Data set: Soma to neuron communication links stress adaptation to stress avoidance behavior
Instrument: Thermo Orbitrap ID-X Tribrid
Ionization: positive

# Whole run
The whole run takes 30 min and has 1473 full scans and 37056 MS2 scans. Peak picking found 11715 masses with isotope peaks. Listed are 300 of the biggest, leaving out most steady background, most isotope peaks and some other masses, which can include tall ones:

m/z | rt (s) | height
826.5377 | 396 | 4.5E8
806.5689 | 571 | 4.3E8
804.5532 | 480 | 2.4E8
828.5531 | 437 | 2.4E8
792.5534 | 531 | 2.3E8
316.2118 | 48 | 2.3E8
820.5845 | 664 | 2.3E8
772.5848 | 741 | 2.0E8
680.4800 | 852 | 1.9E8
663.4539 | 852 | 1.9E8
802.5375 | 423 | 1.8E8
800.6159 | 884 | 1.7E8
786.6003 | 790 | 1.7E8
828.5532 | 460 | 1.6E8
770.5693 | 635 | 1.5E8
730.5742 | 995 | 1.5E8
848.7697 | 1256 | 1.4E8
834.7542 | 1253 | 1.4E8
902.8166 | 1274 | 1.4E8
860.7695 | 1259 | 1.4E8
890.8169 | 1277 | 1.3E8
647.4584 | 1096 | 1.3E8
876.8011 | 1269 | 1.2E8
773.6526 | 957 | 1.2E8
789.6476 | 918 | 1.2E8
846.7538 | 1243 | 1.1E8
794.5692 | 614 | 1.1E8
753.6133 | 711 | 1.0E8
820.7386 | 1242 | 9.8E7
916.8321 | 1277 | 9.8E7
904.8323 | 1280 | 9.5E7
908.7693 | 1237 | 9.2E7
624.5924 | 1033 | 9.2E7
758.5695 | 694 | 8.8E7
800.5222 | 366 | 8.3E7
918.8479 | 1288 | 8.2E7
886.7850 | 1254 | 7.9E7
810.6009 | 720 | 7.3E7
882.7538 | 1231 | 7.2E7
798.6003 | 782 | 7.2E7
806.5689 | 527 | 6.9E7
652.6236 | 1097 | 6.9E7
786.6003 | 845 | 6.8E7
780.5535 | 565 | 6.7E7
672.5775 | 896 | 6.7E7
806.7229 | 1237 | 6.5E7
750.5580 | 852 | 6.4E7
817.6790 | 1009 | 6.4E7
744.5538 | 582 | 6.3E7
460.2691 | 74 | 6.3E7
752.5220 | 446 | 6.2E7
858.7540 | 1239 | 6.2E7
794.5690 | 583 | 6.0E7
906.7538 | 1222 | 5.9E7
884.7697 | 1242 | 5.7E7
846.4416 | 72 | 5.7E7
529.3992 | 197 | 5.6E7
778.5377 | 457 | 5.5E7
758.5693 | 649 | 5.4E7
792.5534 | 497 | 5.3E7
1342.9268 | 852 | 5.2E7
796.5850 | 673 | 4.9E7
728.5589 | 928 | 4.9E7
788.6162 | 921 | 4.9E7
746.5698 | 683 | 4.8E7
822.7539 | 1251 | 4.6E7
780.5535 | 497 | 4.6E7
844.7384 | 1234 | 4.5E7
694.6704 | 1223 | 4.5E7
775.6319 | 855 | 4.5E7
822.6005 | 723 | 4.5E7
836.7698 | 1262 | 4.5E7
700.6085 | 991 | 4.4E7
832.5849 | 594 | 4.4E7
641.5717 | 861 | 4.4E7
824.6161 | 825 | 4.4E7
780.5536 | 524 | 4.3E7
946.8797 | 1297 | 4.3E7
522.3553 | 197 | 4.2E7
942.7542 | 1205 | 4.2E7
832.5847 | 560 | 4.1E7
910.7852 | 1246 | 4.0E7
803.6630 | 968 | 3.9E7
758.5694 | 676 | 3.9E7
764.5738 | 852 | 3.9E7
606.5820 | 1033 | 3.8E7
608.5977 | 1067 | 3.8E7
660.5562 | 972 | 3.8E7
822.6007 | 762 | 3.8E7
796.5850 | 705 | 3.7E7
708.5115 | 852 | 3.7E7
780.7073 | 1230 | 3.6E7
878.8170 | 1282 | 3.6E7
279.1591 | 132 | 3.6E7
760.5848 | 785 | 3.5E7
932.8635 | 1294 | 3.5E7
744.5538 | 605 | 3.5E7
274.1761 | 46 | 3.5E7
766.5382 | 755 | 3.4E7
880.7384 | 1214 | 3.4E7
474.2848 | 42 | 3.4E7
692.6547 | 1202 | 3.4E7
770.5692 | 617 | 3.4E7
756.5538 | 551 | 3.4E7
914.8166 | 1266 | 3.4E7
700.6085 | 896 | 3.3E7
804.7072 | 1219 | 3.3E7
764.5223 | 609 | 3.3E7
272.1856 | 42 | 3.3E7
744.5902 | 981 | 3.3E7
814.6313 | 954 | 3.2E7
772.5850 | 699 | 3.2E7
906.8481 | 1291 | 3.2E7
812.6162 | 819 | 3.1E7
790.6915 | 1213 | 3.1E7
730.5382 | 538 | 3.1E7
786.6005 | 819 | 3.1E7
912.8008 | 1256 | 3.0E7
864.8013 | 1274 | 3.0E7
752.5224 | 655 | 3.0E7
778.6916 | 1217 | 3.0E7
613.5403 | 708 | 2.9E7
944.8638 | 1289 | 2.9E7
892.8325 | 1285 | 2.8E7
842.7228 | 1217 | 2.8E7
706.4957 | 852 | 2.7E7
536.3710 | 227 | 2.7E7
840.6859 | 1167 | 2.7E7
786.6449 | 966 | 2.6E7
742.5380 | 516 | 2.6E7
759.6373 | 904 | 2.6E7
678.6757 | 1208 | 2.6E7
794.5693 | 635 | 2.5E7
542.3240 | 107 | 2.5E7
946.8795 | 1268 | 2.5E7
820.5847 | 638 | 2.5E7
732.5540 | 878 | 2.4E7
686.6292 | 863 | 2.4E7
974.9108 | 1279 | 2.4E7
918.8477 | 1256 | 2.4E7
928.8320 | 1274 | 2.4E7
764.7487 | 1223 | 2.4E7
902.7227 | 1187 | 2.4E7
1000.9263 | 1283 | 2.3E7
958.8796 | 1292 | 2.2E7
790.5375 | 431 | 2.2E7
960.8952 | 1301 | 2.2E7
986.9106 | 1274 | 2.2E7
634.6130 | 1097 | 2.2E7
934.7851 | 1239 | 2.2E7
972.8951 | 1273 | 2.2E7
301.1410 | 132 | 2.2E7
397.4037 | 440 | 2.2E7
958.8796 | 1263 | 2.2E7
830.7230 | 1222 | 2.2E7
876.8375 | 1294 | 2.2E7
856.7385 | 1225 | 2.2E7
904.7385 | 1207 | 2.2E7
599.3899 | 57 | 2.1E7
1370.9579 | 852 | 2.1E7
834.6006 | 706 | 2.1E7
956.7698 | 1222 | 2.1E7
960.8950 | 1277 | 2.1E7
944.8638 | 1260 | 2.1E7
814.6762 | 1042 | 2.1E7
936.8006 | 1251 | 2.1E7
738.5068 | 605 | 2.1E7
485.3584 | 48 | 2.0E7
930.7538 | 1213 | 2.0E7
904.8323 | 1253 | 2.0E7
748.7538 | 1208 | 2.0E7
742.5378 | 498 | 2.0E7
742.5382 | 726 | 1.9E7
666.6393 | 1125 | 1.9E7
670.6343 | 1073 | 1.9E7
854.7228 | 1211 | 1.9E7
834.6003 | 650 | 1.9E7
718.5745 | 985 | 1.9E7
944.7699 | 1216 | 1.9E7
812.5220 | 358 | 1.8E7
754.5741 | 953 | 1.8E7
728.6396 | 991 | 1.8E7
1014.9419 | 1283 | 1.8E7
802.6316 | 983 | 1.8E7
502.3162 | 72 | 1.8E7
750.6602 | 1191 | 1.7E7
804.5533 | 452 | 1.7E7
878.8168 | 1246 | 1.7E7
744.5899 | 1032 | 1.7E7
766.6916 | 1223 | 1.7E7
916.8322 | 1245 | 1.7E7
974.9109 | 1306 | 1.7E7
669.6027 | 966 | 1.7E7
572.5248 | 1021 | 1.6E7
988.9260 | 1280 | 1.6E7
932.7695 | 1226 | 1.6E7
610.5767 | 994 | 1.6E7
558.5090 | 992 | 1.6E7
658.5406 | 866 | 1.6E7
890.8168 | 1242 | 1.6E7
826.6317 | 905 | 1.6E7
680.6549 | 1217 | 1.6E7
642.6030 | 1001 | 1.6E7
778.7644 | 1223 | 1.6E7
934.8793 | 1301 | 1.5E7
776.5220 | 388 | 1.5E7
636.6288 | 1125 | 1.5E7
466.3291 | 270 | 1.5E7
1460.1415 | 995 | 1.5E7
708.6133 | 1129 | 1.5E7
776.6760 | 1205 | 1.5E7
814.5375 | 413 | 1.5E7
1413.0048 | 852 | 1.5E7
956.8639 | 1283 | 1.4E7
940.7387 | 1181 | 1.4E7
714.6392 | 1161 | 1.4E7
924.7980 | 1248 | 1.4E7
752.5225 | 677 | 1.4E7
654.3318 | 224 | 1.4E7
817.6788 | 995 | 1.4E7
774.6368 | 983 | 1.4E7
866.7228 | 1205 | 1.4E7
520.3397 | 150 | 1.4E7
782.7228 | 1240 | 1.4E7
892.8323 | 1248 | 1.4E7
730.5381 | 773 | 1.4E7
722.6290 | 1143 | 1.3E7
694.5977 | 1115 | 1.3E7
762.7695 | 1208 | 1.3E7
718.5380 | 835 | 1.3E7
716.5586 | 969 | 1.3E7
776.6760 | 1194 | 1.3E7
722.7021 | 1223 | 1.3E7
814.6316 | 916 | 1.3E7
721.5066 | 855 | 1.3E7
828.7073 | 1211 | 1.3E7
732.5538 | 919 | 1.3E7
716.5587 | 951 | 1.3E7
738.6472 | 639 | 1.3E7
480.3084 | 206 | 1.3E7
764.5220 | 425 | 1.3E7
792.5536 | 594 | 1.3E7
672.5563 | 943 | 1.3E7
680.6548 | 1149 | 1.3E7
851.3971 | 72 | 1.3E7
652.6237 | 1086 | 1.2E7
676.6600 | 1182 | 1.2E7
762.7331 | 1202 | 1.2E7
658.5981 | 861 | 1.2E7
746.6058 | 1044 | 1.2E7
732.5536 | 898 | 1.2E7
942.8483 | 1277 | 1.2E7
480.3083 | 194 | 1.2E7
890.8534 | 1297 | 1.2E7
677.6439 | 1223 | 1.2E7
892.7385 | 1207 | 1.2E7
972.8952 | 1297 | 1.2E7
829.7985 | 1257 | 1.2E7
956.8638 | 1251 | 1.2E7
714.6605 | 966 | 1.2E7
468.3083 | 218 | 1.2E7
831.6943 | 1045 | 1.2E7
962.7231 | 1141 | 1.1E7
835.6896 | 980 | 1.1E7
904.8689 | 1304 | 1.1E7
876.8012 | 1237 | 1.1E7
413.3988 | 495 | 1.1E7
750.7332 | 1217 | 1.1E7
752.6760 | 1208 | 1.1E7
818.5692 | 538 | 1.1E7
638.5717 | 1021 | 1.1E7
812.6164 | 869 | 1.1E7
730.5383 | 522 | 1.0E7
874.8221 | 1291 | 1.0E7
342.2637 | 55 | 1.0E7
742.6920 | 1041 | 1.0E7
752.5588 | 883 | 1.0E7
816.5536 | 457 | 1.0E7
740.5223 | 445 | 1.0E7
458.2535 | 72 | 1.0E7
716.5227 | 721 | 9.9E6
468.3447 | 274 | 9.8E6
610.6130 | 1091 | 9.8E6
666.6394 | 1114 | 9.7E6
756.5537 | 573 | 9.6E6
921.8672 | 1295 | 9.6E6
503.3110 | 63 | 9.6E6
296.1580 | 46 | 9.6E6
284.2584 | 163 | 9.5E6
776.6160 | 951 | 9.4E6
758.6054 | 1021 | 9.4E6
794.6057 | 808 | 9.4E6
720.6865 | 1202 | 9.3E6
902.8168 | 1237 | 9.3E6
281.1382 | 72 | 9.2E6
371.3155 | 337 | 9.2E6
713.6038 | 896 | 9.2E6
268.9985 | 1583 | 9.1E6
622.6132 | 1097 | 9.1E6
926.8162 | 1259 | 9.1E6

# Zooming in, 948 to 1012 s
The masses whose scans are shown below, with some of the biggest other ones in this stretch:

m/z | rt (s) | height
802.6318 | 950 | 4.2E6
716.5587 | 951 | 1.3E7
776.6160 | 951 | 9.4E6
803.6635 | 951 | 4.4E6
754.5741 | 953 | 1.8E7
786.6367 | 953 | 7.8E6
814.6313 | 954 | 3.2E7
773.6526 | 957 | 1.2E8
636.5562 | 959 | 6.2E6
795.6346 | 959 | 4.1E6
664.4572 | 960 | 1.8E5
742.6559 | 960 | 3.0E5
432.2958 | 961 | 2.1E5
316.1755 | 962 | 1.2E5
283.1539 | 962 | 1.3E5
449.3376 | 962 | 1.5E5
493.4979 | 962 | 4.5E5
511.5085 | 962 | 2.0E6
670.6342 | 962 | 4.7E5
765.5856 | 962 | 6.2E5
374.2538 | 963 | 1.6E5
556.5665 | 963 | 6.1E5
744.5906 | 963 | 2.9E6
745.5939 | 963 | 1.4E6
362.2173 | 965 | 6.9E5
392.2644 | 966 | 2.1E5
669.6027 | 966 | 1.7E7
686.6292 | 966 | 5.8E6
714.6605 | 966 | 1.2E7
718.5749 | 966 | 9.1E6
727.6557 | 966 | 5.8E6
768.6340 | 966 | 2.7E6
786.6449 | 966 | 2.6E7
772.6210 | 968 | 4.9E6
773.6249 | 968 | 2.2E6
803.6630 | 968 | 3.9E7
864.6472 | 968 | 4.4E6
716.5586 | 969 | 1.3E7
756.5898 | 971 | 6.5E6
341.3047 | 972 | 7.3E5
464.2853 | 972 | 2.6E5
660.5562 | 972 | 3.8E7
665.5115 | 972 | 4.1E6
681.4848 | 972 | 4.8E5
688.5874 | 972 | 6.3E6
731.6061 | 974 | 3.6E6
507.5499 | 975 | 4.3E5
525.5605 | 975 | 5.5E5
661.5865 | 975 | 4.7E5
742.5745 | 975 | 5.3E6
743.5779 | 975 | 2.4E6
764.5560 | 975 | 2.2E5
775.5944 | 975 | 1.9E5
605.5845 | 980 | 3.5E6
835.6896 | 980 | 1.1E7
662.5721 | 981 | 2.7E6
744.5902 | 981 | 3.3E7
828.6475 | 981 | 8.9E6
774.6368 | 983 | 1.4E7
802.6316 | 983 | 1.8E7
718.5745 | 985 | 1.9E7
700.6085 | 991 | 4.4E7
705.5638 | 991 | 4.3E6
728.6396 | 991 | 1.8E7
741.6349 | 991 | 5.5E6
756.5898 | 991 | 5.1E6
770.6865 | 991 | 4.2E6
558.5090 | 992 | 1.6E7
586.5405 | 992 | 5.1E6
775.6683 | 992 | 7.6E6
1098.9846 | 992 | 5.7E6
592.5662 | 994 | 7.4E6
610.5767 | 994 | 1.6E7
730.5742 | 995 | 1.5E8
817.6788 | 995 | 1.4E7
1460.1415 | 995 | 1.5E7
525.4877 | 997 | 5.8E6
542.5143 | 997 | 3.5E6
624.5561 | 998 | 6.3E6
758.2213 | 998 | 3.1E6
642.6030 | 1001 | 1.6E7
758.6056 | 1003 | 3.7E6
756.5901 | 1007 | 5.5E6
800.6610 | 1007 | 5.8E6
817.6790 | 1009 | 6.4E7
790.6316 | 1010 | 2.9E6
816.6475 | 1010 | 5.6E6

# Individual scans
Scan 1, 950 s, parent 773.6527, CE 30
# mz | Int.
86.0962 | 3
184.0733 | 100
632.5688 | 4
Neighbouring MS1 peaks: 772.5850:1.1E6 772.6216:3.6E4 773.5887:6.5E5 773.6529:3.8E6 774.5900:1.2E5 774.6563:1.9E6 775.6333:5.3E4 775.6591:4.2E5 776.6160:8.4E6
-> Lipid: SM 39:1;O2 (C44H89N2O6P, [M+H]+).
Peak formulas, by exact mass: m/z 184.0733 C5H15NO4P+

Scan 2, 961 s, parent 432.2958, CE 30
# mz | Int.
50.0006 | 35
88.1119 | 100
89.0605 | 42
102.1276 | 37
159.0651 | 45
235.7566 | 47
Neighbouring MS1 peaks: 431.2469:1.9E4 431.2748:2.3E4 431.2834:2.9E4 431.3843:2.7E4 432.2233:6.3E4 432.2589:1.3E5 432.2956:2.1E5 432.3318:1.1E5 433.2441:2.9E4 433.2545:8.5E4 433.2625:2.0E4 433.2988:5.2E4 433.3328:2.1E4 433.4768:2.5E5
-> Best ion formula, uncertain: C22H42NO7+. This scan alone may not settle the call. The spectrum may be mixed.
Peak formulas, by exact mass: m/z 88.1119 C5H14N+; m/z 89.0605 C4H9O2+; m/z 102.1276 C6H16N+; m/z 159.0651 C7H11O4+

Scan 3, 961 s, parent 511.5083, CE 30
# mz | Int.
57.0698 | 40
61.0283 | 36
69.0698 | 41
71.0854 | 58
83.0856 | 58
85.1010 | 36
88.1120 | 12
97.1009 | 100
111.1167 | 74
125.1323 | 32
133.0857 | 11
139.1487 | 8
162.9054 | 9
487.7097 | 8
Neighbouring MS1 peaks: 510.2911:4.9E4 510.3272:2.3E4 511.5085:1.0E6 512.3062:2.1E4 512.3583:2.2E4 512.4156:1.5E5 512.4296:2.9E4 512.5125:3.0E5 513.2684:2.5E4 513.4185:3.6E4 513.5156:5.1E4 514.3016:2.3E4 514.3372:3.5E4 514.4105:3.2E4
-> C33H67O3+; most likely C33H66O3 as [M+H]+. No structure assigned.
Peak formulas, by exact mass: m/z 57.0698 C4H9+; m/z 61.0283 C2H5O2+; m/z 69.0698 C5H9+; m/z 71.0854 C5H11+; m/z 83.0856 C6H11+; m/z 85.1010 C6H13+; m/z 97.1009 C7H13+; m/z 111.1167 C8H15+; m/z 125.1323 C9H17+; m/z 139.1487 C10H19+

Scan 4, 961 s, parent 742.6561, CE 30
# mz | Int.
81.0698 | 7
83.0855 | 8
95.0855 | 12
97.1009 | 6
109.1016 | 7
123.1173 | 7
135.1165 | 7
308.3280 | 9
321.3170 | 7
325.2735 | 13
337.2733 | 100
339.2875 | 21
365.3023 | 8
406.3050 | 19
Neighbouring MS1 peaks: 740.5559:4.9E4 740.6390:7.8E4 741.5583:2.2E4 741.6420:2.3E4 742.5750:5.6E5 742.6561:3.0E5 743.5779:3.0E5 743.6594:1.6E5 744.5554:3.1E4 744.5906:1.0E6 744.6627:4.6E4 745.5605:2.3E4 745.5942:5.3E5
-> Small ions: 135.1165 C10H15+, 97.1009 C7H13+, 95.0855 C7H11+, 83.0855 C6H11+, 81.0698 C6H9+. The spectrum may be mixed.

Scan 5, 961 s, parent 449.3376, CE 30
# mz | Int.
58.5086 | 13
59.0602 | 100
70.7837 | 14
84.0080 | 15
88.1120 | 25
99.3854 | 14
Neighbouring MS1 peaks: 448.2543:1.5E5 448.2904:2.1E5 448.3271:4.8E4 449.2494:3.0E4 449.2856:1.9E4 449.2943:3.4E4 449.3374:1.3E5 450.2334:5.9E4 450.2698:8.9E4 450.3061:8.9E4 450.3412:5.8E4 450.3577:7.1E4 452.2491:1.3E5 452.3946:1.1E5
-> Best ion formula, uncertain: C26H45N2O4+. This scan alone may not settle the call.
Peak formulas, by exact mass: m/z 59.0602 C2H7N2+; m/z 84.0080 C3H2NO2+; m/z 88.1120 C5H14N+

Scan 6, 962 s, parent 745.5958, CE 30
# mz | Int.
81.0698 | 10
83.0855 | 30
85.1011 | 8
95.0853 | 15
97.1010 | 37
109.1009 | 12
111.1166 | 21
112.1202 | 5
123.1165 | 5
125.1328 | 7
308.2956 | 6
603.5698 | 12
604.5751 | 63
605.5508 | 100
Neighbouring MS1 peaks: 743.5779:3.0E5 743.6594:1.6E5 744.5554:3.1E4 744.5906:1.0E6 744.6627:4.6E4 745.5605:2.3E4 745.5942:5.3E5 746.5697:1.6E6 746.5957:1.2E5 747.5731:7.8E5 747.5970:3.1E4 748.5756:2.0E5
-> Composition C42H83NO7P+; not identified further. Likely class: Glycerophospholipids. The selected precursor is its M+1 isotope peak.

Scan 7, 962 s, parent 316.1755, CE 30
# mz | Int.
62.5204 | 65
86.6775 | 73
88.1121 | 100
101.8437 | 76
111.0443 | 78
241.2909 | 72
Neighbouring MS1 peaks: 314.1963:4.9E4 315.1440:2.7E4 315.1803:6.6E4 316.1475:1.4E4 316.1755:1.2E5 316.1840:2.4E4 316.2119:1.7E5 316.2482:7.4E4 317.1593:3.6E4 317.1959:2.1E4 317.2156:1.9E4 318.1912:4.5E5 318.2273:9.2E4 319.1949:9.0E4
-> Best ion formula, uncertain: C15H26NO6+. This ion alone may not settle the call. Some main peaks are unassigned, so the spectrum may be mixed. The spectrum may be mixed.

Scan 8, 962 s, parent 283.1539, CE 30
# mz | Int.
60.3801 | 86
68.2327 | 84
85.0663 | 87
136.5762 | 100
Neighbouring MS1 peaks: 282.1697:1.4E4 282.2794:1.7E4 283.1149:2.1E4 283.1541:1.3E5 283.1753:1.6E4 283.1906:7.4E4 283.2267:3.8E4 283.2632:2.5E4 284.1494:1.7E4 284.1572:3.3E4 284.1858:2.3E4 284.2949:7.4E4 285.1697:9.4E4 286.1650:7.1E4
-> Best ion formula, uncertain: C15H23O5+. This scan alone may not settle the call. Some main peaks are unassigned, so the spectrum may be mixed. The spectrum may be mixed.

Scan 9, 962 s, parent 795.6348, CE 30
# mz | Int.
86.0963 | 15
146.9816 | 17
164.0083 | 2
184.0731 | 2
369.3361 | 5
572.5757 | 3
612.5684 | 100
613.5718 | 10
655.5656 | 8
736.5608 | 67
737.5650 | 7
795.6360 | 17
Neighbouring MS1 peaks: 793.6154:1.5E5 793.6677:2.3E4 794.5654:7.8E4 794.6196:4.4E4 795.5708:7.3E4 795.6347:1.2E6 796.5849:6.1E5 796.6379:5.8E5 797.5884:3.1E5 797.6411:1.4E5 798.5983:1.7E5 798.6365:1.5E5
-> This mass peaks at the same time as that of scan 1, and together they fit one molecule, C44H89N2O6P, as [M+H]+ there and [M+Na]+ here. So this ion is probably C44H89N2NaO6P+.
Peak formulas, by exact mass: m/z 86.0963 C5H12N+; m/z 146.9816 C2H5NaO4P+; m/z 612.5684 C39H75NNaO2+ (loss of C5H14NO4P); m/z 736.5608 C41H80NNaO6P+ (loss of C3H9N); m/z 795.6360 C44H89N2NaO6P+ (precursor)

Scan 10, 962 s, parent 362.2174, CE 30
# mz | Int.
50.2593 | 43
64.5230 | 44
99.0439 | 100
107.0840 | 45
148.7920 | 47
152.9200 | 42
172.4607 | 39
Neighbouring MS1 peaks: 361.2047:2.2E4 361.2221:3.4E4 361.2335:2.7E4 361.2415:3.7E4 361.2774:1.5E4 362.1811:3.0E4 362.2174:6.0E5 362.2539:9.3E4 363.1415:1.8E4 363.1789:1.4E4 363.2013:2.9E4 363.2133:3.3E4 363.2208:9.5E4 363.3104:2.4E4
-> Best ion formula, uncertain: C17H32NO7+. This scan alone may not settle the call. Some main peaks are unassigned, so the spectrum may be mixed.

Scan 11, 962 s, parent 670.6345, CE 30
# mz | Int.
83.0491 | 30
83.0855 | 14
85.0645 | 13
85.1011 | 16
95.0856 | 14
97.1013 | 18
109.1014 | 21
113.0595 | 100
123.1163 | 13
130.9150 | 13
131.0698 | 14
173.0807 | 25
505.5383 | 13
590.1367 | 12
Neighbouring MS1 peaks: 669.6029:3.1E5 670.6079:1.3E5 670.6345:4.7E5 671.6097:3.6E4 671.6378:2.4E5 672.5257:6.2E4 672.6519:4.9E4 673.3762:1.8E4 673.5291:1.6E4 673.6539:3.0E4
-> C41H84NO5+; most likely C41H80O5 as [M+NH4]+. No structure assigned.
Peak formulas, by exact mass: m/z 83.0491 C5H7O+; m/z 83.0855 C6H11+; m/z 85.0645 C5H9O+; m/z 85.1011 C6H13+; m/z 95.0856 C7H11+; m/z 97.1013 C7H13+; m/z 109.1014 C8H13+; m/z 113.0595 C6H9O2+; m/z 123.1163 C9H15+; m/z 131.0698 C6H11O3+; m/z 173.0807 C8H13O4+

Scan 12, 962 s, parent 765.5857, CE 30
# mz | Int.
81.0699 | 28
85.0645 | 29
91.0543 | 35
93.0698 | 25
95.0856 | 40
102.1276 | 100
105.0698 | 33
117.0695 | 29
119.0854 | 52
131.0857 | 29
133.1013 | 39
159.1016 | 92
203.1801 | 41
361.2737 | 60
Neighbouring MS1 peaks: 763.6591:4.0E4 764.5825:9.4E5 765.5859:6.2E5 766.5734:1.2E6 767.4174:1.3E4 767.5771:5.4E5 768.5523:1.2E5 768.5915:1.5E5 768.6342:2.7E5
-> Best ion formula, uncertain: C48H78NO6+. Likely class: Glycerolipids. The selected precursor is its M+1 isotope peak.

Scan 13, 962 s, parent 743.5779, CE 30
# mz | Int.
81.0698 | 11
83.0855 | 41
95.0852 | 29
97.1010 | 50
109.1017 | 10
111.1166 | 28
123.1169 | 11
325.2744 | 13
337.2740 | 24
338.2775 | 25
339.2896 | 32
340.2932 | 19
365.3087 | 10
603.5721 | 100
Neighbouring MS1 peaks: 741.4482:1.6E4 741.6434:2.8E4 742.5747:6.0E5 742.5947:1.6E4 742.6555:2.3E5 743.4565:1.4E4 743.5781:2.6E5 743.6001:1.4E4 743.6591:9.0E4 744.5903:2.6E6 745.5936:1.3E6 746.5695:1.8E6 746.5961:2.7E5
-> Best ion formula, uncertain: C42H81NO7P+. The selected precursor is its M+1 isotope peak.

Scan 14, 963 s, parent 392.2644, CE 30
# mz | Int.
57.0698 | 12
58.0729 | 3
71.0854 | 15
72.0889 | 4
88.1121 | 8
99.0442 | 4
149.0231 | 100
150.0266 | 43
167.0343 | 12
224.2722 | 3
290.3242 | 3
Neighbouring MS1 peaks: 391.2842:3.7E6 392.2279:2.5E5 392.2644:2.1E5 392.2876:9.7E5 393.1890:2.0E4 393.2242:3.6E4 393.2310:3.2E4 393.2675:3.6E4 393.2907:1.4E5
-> Best ion formula, uncertain: C19H38NO7+. This ion alone may not settle the call. The spectrum may be mixed.
Peak formulas, by exact mass: m/z 57.0698 C4H9+; m/z 71.0854 C5H11+; m/z 88.1121 C5H14N+; m/z 99.0442 C5H7O2+; m/z 149.0231 C8H5O3+; m/z 167.0343 C8H7O4+

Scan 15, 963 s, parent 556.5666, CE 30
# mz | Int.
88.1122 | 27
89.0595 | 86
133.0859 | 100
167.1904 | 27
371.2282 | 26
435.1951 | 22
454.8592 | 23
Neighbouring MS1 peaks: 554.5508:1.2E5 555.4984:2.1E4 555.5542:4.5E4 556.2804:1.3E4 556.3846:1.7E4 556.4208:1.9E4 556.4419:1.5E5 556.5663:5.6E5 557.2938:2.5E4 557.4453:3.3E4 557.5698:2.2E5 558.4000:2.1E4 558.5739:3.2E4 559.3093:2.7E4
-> Best ion formula, uncertain: C35H74NO3+. This scan alone may not settle the call.
Candidates for C35H70O3 [M+NH4]+, with the chance of each: 35-hydroxypentatriacontanoic acid, O=C(O)CCCCCCCCCCCCCCCCCCCCCCCCCCCCCCCCCCO 7%; CCCCCCCCCCCCCCCCC(O)C(C)CC(C)CC(C)CC(C)CC(C)CC(C)C(=O)O (in silico) 3%; other 90%
Peak formulas, by exact mass: m/z 88.1122 C5H14N+

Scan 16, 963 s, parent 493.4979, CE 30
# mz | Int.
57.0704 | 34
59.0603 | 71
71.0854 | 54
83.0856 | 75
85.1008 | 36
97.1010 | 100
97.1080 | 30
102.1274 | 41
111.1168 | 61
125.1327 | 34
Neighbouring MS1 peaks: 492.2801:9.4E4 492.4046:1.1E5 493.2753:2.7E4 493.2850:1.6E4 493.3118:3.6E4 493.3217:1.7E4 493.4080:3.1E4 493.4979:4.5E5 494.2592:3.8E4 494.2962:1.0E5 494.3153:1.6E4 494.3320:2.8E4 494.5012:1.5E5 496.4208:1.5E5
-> Best ion formula, uncertain: C33H65O2+. This ion alone may not settle the call.
Peak formulas, by exact mass: m/z 57.0704 C4H9+; m/z 71.0854 C5H11+; m/z 83.0856 C6H11+; m/z 85.1008 C6H13+; m/z 97.1010 C7H13+; m/z 111.1168 C8H15+; m/z 125.1327 C9H17+

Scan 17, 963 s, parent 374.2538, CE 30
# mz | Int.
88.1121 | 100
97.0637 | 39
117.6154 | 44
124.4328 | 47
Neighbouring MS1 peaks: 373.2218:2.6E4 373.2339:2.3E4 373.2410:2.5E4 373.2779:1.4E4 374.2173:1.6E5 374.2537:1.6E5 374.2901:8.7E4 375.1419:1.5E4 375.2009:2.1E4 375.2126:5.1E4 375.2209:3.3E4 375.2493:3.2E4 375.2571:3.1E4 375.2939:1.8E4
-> Best ion formula, uncertain: C19H36NO6+. The spectrum may be mixed.
Peak formulas, by exact mass: m/z 88.1121 C5H14N+; m/z 97.0637 C6H9O+

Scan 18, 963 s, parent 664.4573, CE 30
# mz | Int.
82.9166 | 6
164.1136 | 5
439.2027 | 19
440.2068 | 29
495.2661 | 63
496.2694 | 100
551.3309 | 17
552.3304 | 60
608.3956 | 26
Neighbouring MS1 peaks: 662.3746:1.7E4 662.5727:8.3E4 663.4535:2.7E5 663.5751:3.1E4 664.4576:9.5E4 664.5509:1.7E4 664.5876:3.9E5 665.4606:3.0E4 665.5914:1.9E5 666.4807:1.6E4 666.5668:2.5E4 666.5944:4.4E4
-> Composition C42H64O4P+; not identified further. The selected precursor is its M+1 isotope peak. The spectrum may be mixed.

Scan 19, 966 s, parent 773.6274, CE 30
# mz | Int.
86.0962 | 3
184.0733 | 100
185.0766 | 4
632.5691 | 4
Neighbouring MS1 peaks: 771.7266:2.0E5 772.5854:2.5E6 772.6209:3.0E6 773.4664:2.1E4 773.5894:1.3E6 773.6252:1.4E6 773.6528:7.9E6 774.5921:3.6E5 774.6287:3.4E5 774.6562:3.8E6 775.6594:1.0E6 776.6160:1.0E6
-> [M+H]+ of PC O-36:2, C44H86NO7P. The selected precursor is its M+1 isotope peak. The spectrum may be mixed.

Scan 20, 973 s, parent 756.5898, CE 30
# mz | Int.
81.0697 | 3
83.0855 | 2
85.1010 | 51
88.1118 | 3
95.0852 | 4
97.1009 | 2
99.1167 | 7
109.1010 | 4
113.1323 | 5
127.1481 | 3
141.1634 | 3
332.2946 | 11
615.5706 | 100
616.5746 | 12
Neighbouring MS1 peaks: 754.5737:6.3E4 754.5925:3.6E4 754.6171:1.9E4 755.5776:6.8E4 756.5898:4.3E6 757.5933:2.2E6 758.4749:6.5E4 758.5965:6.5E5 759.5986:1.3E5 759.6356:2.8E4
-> C43H83NO7P+; most likely C43H82NO7P as [M+H]+. No structure assigned.
Peak formulas, by exact mass: m/z 85.1010 C6H13+; m/z 99.1167 C7H15+; m/z 113.1323 C8H17+; m/z 332.2946 C22H38NO+; m/z 615.5706 C41H75O3+ (loss of C2H8NO4P)

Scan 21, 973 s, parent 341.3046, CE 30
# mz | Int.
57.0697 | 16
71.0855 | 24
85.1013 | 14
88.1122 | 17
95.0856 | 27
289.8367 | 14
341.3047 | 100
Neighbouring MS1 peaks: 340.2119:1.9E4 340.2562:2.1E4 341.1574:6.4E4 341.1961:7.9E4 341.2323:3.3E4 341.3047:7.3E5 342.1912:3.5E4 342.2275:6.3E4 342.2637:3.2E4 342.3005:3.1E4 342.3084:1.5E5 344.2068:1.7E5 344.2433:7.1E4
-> Composition C21H41O3+; not identified further. Likely class: Glycerolipids. Possibly formed in the source.
Peak formulas, by exact mass: m/z 57.0697 C4H9+; m/z 71.0855 C5H11+; m/z 85.1013 C6H13+; m/z 95.0856 C7H11+; m/z 341.3047 C21H41O3+ (precursor)

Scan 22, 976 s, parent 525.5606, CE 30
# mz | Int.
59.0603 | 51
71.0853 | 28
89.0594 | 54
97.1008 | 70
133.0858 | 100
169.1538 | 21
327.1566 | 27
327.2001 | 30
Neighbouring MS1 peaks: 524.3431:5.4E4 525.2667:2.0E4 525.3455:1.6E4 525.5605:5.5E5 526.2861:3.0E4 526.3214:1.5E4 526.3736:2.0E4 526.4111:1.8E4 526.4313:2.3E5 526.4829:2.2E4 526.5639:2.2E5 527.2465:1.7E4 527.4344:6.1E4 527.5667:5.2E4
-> Small ions: 133.0858 C6H13O3+, 97.1008 C7H13+, 89.0594 C4H9O2+, 71.0853 C5H11+, 59.0603 C2H7N2+.

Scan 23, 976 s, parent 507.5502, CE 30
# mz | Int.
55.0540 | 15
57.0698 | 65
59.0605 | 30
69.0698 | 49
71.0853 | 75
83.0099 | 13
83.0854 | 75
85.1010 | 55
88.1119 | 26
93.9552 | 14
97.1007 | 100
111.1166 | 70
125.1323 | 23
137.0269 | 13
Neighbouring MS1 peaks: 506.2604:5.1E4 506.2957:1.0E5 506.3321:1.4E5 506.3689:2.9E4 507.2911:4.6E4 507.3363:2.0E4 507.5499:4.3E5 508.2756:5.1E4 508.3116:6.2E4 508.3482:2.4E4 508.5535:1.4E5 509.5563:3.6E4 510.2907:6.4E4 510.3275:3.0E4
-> Best ion formula, uncertain: C35H71O+.
Candidates for C35H70O [M+H]+, with the chance of each: 6-pentatriacontanone, CCCCCCCCCCCCCCCCCCCCCCCCCCCCCC(=O)CCCCC 5%; 18-pentatriacontanone, CCCCCCCCCCCCCCCCCC(=O)CCCCCCCCCCCCCCCCC 4%; pentatriacontan-16-one, CCCCCCCCCCCCCCCCCCCC(=O)CCCCCCCCCCCCCCC 4%; pentatriacontan-8-one, CCCCCCCCCCCCCCCCCCCCCCCCCCCC(=O)CCCCCCC 4%; other 83%
Peak formulas, by exact mass: m/z 55.0540 C4H7+; m/z 57.0698 C4H9+; m/z 69.0698 C5H9+; m/z 71.0853 C5H11+; m/z 83.0854 C6H11+; m/z 85.1010 C6H13+; m/z 97.1007 C7H13+; m/z 111.1166 C8H15+; m/z 125.1323 C9H17+

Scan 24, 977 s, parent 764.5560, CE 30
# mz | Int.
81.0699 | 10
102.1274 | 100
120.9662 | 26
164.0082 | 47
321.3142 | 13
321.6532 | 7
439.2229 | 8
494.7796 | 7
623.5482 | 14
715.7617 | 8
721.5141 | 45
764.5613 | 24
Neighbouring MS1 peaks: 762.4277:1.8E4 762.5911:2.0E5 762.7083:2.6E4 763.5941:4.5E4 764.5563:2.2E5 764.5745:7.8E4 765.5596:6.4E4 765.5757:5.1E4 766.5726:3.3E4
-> Best ion formula, uncertain: C42H80NNaO7P+.
Peak formulas, by exact mass: m/z 81.0699 C6H9+; m/z 102.1274 C6H16N+; m/z 164.0082 C2H8NNaO4P+; m/z 321.3142 C22H41O+; m/z 623.5482 C37H77NaO3P+ (loss of C5H3NO4); m/z 721.5141 C40H75NaO7P+ (loss of C2H5N); m/z 764.5613 C42H80NNaO7P+ (precursor)

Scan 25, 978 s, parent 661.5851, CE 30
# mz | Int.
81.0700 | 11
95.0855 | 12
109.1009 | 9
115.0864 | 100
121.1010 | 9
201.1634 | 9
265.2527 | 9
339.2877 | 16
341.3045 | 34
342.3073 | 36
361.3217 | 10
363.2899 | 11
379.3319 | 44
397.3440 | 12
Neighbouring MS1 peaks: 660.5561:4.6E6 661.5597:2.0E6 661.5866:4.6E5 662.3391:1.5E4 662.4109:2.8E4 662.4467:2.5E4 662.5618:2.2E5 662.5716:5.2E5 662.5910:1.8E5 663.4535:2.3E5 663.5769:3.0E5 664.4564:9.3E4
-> Small ions: 121.1010 C9H13+, 115.0864 C5H11N2O+, 109.1009 C8H13+, 95.0855 C7H11+, 81.0700 C6H9+. The spectrum may be mixed.

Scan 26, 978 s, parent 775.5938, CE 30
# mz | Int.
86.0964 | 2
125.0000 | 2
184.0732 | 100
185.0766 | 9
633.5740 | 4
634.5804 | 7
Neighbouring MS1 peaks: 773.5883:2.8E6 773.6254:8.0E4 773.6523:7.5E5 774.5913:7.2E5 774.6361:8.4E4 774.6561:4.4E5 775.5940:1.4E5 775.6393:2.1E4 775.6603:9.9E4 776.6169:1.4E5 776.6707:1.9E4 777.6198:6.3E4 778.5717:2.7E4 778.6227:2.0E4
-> Best ion formula, uncertain: C42H84N2O8P+. This ion alone may not settle the call.
Peak formulas, by exact mass: m/z 184.0732 C5H15NO4P+

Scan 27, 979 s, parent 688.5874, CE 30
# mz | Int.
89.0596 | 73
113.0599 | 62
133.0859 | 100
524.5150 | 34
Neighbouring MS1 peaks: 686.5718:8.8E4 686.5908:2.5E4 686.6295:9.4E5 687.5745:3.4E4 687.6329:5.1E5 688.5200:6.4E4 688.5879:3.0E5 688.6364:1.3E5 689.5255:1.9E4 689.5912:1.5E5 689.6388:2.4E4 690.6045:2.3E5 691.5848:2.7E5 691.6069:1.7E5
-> Composition C43H78NO5+; not identified further. This scan alone may not settle the call.
Peak formulas, by exact mass: m/z 113.0599 C6H9O2+

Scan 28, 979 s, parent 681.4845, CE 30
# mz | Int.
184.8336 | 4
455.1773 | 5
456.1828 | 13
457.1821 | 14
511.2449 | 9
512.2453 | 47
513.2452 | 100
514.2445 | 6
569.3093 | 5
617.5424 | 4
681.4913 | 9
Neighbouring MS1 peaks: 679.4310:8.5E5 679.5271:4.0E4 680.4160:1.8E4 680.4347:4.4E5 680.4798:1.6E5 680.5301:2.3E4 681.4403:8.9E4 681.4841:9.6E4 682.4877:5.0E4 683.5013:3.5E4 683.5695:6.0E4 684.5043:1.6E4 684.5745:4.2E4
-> Composition C41H70KO5+; not identified further. This ion alone may not settle the call. Some main peaks are unassigned, so the spectrum may be mixed.

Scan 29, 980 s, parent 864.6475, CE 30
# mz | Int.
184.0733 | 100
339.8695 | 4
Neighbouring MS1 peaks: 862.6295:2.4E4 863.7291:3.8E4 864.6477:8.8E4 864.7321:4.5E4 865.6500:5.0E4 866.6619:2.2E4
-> C50H91NO8P+; most likely C50H90NO8P as [M+H]+. No structure assigned. This scan alone may not settle the call.
Peak formulas, by exact mass: m/z 184.0733 C5H15NO4P+

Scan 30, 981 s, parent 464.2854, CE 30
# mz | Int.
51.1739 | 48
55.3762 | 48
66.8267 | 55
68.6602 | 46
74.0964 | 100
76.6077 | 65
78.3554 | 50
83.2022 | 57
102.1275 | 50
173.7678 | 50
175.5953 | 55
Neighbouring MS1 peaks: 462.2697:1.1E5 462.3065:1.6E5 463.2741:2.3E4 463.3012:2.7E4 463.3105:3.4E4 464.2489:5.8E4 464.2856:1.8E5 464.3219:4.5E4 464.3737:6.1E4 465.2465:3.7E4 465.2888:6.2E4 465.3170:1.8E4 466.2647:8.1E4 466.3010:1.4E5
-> Best ion formula, uncertain: C22H42NO9+. This ion alone may not settle the call. Some main peaks are unassigned, so the spectrum may be mixed.

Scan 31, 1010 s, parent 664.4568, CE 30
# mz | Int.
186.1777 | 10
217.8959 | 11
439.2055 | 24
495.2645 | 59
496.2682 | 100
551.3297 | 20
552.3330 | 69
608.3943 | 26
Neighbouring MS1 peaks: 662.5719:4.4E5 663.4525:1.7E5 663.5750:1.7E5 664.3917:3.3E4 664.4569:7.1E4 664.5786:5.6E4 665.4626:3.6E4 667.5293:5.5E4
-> Composition C42H64O4P+; not identified further. The selected precursor is its M+1 isotope peak. The spectrum may be mixed.

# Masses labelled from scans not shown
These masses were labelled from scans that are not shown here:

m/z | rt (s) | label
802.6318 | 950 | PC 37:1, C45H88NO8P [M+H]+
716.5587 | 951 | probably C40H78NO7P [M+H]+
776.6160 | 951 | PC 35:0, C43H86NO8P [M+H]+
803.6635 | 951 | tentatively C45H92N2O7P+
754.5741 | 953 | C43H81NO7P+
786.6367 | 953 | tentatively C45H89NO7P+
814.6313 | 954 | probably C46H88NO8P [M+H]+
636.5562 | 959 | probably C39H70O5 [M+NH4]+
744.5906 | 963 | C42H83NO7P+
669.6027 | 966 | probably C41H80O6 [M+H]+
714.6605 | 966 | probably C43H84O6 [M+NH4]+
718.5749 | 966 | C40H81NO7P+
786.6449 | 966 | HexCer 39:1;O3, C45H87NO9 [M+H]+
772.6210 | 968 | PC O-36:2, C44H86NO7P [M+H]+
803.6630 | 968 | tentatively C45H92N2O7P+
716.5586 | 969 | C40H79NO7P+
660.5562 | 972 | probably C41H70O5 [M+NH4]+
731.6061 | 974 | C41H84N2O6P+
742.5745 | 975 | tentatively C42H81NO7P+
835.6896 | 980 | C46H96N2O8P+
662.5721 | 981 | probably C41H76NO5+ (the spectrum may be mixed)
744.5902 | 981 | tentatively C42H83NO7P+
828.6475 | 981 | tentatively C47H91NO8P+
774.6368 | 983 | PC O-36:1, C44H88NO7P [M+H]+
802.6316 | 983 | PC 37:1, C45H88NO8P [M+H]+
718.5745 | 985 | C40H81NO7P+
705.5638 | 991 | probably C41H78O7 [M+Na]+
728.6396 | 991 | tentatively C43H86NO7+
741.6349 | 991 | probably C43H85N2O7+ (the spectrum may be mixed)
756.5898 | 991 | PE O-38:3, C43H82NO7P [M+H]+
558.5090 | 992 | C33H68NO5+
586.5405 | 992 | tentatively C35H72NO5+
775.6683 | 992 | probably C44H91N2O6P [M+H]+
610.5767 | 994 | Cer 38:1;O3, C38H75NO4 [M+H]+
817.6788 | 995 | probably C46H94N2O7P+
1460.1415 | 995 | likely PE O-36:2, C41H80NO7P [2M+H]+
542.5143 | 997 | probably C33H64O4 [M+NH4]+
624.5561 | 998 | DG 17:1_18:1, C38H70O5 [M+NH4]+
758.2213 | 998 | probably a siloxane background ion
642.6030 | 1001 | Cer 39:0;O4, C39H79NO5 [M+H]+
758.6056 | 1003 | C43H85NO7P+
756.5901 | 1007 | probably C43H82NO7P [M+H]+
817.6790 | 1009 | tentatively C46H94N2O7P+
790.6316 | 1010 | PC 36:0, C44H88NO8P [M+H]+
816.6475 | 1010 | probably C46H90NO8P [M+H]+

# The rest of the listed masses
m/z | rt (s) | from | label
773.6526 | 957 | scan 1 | SM 39:1;O2, C44H89N2O6P [M+H]+
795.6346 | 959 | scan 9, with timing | probably [M+Na]+ of the molecule that gives 773.6526 (SM 39:1;O2)
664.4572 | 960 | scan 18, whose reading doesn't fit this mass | unlabelled
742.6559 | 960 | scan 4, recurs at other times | unlabelled (perhaps background, or a peak's tail)
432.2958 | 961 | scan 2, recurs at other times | tentatively C22H42NO7+ (the spectrum may be mixed) (perhaps background, or a peak's tail)
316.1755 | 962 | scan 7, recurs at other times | tentatively C15H26NO6+ (the spectrum may be mixed) (perhaps background, or a peak's tail)
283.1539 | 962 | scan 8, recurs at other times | tentatively C15H23O5+ (the spectrum may be mixed) (perhaps background, or a peak's tail)
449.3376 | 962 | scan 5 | tentatively C26H45N2O4+
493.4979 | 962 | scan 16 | tentatively C33H65O2+
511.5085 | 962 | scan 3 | probably C33H66O3 [M+H]+
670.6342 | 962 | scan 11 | probably C41H80O5 [M+NH4]+
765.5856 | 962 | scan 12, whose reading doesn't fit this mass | unlabelled
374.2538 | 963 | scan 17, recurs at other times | tentatively C19H36NO6+ (the spectrum may be mixed) (perhaps background, or a peak's tail)
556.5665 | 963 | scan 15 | tentatively C35H74NO3+
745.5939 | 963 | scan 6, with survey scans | probably an isotope peak of 744.5906
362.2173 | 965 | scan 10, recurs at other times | tentatively C17H32NO7+ (the spectrum may be mixed) (perhaps background, or a peak's tail)
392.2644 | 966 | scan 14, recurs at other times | tentatively C19H38NO7+ (the spectrum may be mixed) (perhaps background, or a peak's tail)
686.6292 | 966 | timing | probably [M+NH4]+ of the molecule that gives 669.6027 (C41H80O6)
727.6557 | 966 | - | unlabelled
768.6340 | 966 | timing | probably [M+H-H2O]+ of the molecule that gives 786.6449 (HexCer 39:1;O3)
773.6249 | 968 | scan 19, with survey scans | probably an isotope peak of 772.6210
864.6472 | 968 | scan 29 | probably C50H90NO8P [M+H]+
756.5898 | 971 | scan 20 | probably C43H82NO7P [M+H]+
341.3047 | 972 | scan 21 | C21H41O3+
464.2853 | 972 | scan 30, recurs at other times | tentatively C22H42NO9+ (the spectrum may be mixed) (perhaps background, or a peak's tail)
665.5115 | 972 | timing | probably [M+Na]+ of the molecule that gives 660.5562 (C41H70O5)
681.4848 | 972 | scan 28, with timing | probably [M+K]+ of the molecule that gives 660.5562 (C41H70O5)
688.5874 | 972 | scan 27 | probably C43H78NO5+
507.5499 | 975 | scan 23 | tentatively C35H71O+
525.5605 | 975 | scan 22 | unlabelled
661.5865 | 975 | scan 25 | unlabelled
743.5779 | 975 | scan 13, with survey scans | probably an isotope peak of 742.5745
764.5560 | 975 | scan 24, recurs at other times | tentatively C42H80NNaO7P+ (perhaps background, or a peak's tail)
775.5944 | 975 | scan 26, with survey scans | probably an isotope peak of 772.5849, and not the ion that its scan alone suggests
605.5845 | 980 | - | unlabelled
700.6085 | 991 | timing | probably [M+NH4]+ of the molecule that gives 705.5638 (C41H78O7)
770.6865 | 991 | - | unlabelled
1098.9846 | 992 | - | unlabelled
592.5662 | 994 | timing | probably [M+H-H2O]+ of the molecule that gives 610.5767 (Cer 38:1;O3)
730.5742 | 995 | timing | probably [M+H]+ of the molecule that gives 1460.1415 (likely PE O-36:2)
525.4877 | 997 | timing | probably [M+H]+ of the molecule that gives 542.5143 (C33H64O4)
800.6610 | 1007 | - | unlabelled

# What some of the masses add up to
- At 957 s, 2 masses probably come from one molecule, SM 39:1;O2 (C44H89N2O6P): 773.6526 [M+H]+ and 795.6346 [M+Na]+.
- At 966 s, 2 masses probably come from one molecule, HexCer 39:1;O3 (C45H87NO9): 786.6449 [M+H]+ and 768.6340 [M+H-H2O]+.
- At 966 s, 2 masses probably come from one molecule, C41H80O6: 669.6027 [M+H]+ and 686.6292 [M+NH4]+.
- At 972 s, 3 masses probably come from one molecule, C41H70O5: 660.5562 [M+NH4]+, 665.5115 [M+Na]+ and 681.4848 [M+K]+.
- At 991 s, 2 masses probably come from one molecule, C41H78O7: 705.5638 [M+Na]+ and 700.6085 [M+NH4]+.
- At 994 s, 2 masses probably come from one molecule, Cer 38:1;O3 (C38H75NO4): 610.5767 [M+H]+ and 592.5662 [M+H-H2O]+.
- At 995 s, 2 masses probably come from one molecule, likely PE O-36:2 (C41H80NO7P): 1460.1415 [2M+H]+ and 730.5742 [M+H]+.
- At 997 s, 2 masses probably come from one molecule, C33H64O4: 542.5143 [M+NH4]+ and 525.4877 [M+H]+.